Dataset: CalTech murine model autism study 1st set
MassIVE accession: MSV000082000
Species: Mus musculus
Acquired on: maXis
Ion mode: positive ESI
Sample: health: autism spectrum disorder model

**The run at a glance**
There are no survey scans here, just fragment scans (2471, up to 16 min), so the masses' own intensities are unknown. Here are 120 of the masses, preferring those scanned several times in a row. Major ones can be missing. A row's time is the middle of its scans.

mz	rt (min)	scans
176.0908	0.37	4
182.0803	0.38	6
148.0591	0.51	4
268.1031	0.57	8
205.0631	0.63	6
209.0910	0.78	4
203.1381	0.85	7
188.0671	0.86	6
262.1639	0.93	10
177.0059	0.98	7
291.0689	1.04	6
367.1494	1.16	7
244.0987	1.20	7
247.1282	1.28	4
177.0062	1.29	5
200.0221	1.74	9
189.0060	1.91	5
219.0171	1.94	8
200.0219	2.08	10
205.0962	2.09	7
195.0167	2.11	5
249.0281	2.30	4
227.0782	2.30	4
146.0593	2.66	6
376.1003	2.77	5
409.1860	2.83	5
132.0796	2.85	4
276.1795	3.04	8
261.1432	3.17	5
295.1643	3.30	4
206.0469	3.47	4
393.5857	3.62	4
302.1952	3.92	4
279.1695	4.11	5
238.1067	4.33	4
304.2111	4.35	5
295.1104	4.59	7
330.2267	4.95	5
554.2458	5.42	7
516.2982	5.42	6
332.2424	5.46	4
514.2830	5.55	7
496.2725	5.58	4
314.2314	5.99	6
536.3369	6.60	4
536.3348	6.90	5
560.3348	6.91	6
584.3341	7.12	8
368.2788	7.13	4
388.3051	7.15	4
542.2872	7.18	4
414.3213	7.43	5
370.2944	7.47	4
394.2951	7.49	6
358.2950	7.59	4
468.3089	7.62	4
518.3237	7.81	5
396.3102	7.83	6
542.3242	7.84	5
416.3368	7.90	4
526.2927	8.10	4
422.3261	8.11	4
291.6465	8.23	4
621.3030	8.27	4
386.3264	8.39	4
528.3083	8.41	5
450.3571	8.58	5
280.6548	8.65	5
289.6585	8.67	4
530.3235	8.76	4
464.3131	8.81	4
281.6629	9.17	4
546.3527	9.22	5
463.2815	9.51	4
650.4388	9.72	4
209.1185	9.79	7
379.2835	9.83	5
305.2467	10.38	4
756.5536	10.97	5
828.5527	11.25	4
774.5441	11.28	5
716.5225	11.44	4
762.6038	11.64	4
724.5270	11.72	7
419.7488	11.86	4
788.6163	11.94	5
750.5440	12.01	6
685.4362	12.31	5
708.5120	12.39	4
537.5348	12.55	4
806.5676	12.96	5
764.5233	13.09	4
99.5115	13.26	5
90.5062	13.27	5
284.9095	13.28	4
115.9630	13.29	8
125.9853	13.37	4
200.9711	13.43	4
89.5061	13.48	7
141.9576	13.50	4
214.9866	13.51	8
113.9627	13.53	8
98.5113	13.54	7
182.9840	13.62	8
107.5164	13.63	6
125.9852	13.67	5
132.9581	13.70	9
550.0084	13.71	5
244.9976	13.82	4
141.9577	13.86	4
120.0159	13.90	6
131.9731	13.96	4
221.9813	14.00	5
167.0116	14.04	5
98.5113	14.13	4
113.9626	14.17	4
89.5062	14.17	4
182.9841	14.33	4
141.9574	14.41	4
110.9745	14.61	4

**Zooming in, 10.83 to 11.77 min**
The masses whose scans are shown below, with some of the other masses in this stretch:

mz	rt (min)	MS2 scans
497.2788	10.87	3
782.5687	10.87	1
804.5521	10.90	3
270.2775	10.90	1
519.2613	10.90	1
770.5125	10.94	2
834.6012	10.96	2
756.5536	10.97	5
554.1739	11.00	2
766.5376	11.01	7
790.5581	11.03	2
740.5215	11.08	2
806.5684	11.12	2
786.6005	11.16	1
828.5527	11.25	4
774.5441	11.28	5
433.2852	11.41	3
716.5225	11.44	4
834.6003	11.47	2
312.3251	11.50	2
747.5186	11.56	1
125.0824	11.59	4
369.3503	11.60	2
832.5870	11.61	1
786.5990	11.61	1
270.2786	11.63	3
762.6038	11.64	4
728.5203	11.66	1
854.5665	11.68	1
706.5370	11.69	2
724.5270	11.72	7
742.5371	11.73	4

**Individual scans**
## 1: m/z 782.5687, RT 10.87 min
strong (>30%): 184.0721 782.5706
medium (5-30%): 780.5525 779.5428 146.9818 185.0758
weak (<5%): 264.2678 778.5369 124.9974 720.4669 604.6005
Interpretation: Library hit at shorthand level: PC 34:1 | C42H82NO8P | [M+Na]+. Sum composition; the individual chains are not resolved. Class: phosphatidylcholine.
Peak formulas, by exact mass: 782.5706: C42H82NNaO8P+ (precursor) | 146.9818: C2H5NaO4P+

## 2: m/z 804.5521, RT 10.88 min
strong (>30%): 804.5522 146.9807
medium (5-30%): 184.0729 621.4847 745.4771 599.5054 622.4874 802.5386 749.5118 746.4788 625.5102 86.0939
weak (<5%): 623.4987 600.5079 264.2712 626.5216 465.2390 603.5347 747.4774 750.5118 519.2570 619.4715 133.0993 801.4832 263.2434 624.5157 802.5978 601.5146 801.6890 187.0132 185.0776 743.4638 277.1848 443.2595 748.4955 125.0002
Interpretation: Comes out with scan 1, and the two masses fit one molecule, C42H82NO8P, as [M+Na]+ there and [M+2Na-H]+ here. Going by this scan only: A weak lead: PC 36:4, C44H80NO8P, [M+Na]+. (p = 0.59).
Peak formulas, by exact mass: 804.5522: C44H80NNaO8P+ (precursor) | 749.5118: C43H74O8P+ | 745.4771: C41H71NaO8P+ loss of C3H9N | 619.4715: C41H63O4+ | 599.5054: C34H73NaO4P+ | 465.2390: C25H38O6P+ | 146.9807: C2H5NaO4P+ | 133.0993: C10H13+

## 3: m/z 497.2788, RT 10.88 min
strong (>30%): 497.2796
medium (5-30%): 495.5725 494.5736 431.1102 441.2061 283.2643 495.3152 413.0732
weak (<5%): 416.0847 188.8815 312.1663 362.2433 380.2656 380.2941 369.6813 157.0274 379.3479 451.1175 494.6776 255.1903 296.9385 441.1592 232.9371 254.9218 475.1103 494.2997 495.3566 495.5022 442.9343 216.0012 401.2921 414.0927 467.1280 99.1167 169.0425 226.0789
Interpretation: Best ion formula, uncertain: C28H43NaO4P+. This ion alone may not settle the call.

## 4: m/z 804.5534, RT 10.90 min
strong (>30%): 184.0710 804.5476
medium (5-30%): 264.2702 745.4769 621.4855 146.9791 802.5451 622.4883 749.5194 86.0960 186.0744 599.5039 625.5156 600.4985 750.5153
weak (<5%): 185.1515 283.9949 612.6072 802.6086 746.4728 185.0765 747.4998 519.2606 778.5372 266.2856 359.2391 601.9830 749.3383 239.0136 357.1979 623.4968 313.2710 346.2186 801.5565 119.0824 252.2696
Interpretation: Appears at about the same time as scan 1, and the two masses fit one molecule, C42H82NO8P, as [M+Na]+ there and [M+2Na-H]+ here. Without that clue: Probably PC 38:7, C46H78NO8P, as [M+H]+. (p = 0.88).
Peak formulas, by exact mass: 750.5153: C46H73NO5P+ loss of 3 H2O | 746.4728: C42H69NO8P+ loss of C4H10 | 745.4769: C43H70O8P+ loss of C3H9N | 283.9949: C10H7NO7P+ | 185.1515: C11H21O2+ | 184.0710: C5H15NO4P+ | 86.0960: C5H12N+

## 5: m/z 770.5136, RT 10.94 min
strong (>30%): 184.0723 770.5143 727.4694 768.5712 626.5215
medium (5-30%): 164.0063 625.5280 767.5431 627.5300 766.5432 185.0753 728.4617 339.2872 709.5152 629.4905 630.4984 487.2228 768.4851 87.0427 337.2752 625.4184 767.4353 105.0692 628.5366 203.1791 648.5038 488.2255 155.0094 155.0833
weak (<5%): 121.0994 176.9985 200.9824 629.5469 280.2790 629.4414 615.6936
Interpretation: Precursor loses C3H6 to 728.4617, C2H8NO4P to 629.4905. Small ions: 105.0692 C8H9+, 87.0427 C4H7O2+.

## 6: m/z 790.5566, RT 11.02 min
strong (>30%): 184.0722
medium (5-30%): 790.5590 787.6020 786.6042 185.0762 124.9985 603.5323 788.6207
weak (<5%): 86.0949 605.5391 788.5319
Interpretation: Likely formula C42H80NO10P ([M+H]+, ion C42H81NO10P+). (p = 0.90). Likely class: Glycerophospholipids.
Peak formulas, by exact mass: 790.5590: C42H81NO10P+ (precursor) | 603.5323: C39H71O4+ loss of C3H10NO6P | 184.0722: C5H15NO4P+ | 124.9985: C2H6O4P+

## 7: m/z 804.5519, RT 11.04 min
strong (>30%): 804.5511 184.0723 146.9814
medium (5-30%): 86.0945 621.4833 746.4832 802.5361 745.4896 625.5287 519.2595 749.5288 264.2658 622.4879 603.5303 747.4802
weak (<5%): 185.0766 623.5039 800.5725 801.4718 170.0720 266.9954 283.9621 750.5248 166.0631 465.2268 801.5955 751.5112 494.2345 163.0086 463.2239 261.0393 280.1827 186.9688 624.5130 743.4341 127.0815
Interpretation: Appears at about the same time as scan 1, and together they fit one molecule, C42H82NO8P, as [M+Na]+ there and [M+2Na-H]+ here. From this scan alone: Probably PC 38:7, C46H78NO8P, as [M+H]+. (p = 0.82).
Peak formulas, by exact mass: 804.5511: C46H79NO8P+ (precursor) | 749.5288: C43H76NO7P+• | 746.4832: C43H71O8P+• | 603.5303: C39H71O4+ | 463.2239: C25H36O6P+ | 264.2658: C18H34N+ | 184.0723: C5H15NO4P+ | 166.0631: C12H8N+

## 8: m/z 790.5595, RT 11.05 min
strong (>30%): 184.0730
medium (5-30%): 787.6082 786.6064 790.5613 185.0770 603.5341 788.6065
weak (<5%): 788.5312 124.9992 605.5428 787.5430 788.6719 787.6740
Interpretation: A weak lead: PC 34:2;O2, C42H80NO10P, [M+H]+. A better scan would help confirm this. (p = 0.70).
Peak formulas, by exact mass: 790.5613: C42H81NO10P+ (precursor) | 603.5341: C39H71O4+ loss of C3H10NO6P | 124.9992: C2H6O4P+

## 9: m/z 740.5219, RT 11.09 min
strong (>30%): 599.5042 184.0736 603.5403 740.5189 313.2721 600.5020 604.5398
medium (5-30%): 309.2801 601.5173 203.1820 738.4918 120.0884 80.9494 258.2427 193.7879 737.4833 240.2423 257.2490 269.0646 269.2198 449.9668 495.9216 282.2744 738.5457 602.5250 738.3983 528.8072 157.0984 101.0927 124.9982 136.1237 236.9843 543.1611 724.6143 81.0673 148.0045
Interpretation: Ion formula C41H75NO8P+; adduct and structure open.

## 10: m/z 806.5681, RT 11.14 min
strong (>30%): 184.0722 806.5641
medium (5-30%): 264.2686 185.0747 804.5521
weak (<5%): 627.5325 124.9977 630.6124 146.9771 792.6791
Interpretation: Likely formula C46H80NO8P ([M+H]+, ion C46H81NO8P+). (p = 0.92). Likely class: Glycerophospholipids.
Peak formulas, by exact mass: 806.5641: C46H81NO8P+ (precursor) | 264.2686: C18H34N+ | 184.0722: C5H15NO4P+

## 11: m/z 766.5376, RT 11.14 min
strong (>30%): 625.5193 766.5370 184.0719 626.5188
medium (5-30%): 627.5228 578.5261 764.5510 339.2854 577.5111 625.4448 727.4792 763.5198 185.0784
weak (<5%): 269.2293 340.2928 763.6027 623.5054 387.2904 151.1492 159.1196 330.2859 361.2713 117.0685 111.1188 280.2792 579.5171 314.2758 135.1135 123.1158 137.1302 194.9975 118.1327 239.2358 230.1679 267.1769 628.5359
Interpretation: Ion formula C43H77NO8P+; adduct and structure open.

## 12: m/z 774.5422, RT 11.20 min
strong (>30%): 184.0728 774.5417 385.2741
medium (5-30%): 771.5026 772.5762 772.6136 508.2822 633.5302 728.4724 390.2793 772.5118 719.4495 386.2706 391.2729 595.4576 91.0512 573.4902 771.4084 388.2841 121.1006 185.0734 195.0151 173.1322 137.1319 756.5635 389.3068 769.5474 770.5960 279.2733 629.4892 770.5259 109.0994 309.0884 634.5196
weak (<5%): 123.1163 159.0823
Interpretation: Best ion formula, uncertain: C45H77NO7P+. (p = 0.87). Likely class: Glycerophospholipids.
Peak formulas, by exact mass: 774.5417: C45H77NO7P+ (precursor) | 728.4724: C43H69O7P+• | 633.5302: C40H74O3P+ loss of C5H3NO4 | 508.2822: C27H43NO6P+ | 388.2841: C24H38NO3+ | 184.0728: C5H15NO4P+ | 173.1322: C13H17+ | 137.1319: C10H17+ | 123.1163: C9H15+ | 121.1006: C9H13+ | 109.0994: C8H13+

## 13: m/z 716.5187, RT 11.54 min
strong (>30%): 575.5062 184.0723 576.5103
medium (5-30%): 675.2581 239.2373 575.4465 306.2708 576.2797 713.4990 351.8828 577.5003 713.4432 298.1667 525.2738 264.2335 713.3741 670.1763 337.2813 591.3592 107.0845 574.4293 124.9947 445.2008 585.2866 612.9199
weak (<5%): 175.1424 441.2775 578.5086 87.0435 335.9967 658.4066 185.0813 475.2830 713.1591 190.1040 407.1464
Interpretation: Ion formula C39H75NO8P+; adduct and structure open.

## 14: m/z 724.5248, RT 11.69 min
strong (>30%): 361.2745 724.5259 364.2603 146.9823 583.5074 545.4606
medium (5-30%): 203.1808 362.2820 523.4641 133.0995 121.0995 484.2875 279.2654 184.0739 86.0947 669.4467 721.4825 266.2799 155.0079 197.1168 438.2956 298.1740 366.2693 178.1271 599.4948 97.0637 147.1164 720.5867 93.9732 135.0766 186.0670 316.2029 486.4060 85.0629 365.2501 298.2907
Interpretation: Ion formula C41H75NO7P+; adduct and structure open. (p = 0.98). Likely class: Glycerophospholipids.
Peak formulas, by exact mass: 724.5259: C41H75NO7P+ (precursor) | 583.5074: C39H67O3+ loss of C2H8NO4P | 486.4060: C28H57NO3P+ | 438.2956: C21H45NO6P+ | 362.2820: C26H36N+ | 361.2745: C26H35N+• | 298.1740: C12H29NO5P+ | 279.2654: C19H35O+ | 197.1168: C11H17O3+ | 147.1164: C11H15+ | 146.9823: C4H4O4P+ | 133.0995: C10H13+ | 121.0995: C9H13+ | 97.0637: C6H9O+ | 86.0947: C5H12N+

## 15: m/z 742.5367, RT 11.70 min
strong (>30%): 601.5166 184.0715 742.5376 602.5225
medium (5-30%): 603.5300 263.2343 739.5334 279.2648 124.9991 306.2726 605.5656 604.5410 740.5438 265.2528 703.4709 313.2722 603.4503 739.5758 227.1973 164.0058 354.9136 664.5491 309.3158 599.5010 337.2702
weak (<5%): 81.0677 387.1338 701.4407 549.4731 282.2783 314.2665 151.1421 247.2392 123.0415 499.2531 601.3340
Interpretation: Ion formula C41H77NO8P+; adduct and structure open. (p = 0.99). Likely class: Glycerophospholipids.
Peak formulas, by exact mass: 742.5376: C41H77NO8P+ (precursor) | 603.5300: C39H71O4+ loss of C2H6NO4P | 601.5166: C39H69O4+ loss of C2H8NO4P | 599.5010: C39H67O4+ | 337.2702: C21H37O3+ | 314.2665: C18H36NO3+ | 313.2722: C19H37O3+ | 282.2783: C18H36NO+ | 279.2648: C19H35O+ | 263.2343: C18H31O+ | 247.2392: C18H31+ | 227.1973: C14H27O2+ | 184.0715: C5H15NO4P+ | 124.9991: C2H6O4P+

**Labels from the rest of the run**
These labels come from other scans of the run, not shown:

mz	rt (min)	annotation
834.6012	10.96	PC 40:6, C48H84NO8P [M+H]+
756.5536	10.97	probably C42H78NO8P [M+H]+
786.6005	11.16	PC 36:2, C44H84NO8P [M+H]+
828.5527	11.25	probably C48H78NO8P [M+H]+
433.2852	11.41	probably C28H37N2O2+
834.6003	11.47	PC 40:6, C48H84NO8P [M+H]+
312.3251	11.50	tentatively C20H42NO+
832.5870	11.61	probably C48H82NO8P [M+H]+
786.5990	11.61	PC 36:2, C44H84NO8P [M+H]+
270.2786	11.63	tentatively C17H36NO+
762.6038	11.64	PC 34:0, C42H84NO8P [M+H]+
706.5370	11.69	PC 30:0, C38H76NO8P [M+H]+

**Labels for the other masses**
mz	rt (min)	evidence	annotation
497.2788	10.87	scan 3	tentatively C28H43NaO4P+
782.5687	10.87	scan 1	putatively PC 34:1, C42H82NO8P [M+Na]+
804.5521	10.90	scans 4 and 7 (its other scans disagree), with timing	likely PC 38:7, C46H78NO8P [M+H]+, though it may just be [M+2Na-H]+ of the molecule that gives 782.5687 (putatively PC 34:1)
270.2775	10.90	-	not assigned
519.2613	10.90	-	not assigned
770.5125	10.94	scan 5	not assigned
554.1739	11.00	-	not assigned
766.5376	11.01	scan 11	probably C43H77NO8P+
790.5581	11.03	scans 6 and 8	tentatively PC 34:2;O2, C42H80NO10P [M+H]+
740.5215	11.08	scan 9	probably C41H75NO8P+
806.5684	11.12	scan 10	probably C46H80NO8P [M+H]+
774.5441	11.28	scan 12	tentatively C45H77NO7P+
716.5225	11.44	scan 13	probably C39H75NO8P+
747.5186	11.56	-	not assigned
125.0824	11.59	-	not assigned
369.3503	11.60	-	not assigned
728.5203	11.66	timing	probably [M+Na]+ of the molecule that gives 706.5370 (PC 30:0)
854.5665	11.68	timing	probably [M+Na]+ of the molecule that gives 832.5870 (C48H82NO8P)
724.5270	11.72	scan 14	C41H75NO7P+
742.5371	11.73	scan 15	C41H77NO8P+

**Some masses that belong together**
- At 11.61 min, 2 masses probably come from one molecule, C48H82NO8P: 832.5870 [M+H]+ and 854.5665 [M+Na]+.
- At 11.69 min, 2 masses probably come from one molecule, PC 30:0 (C38H76NO8P): 706.5370 [M+H]+ and 728.5203 [M+Na]+.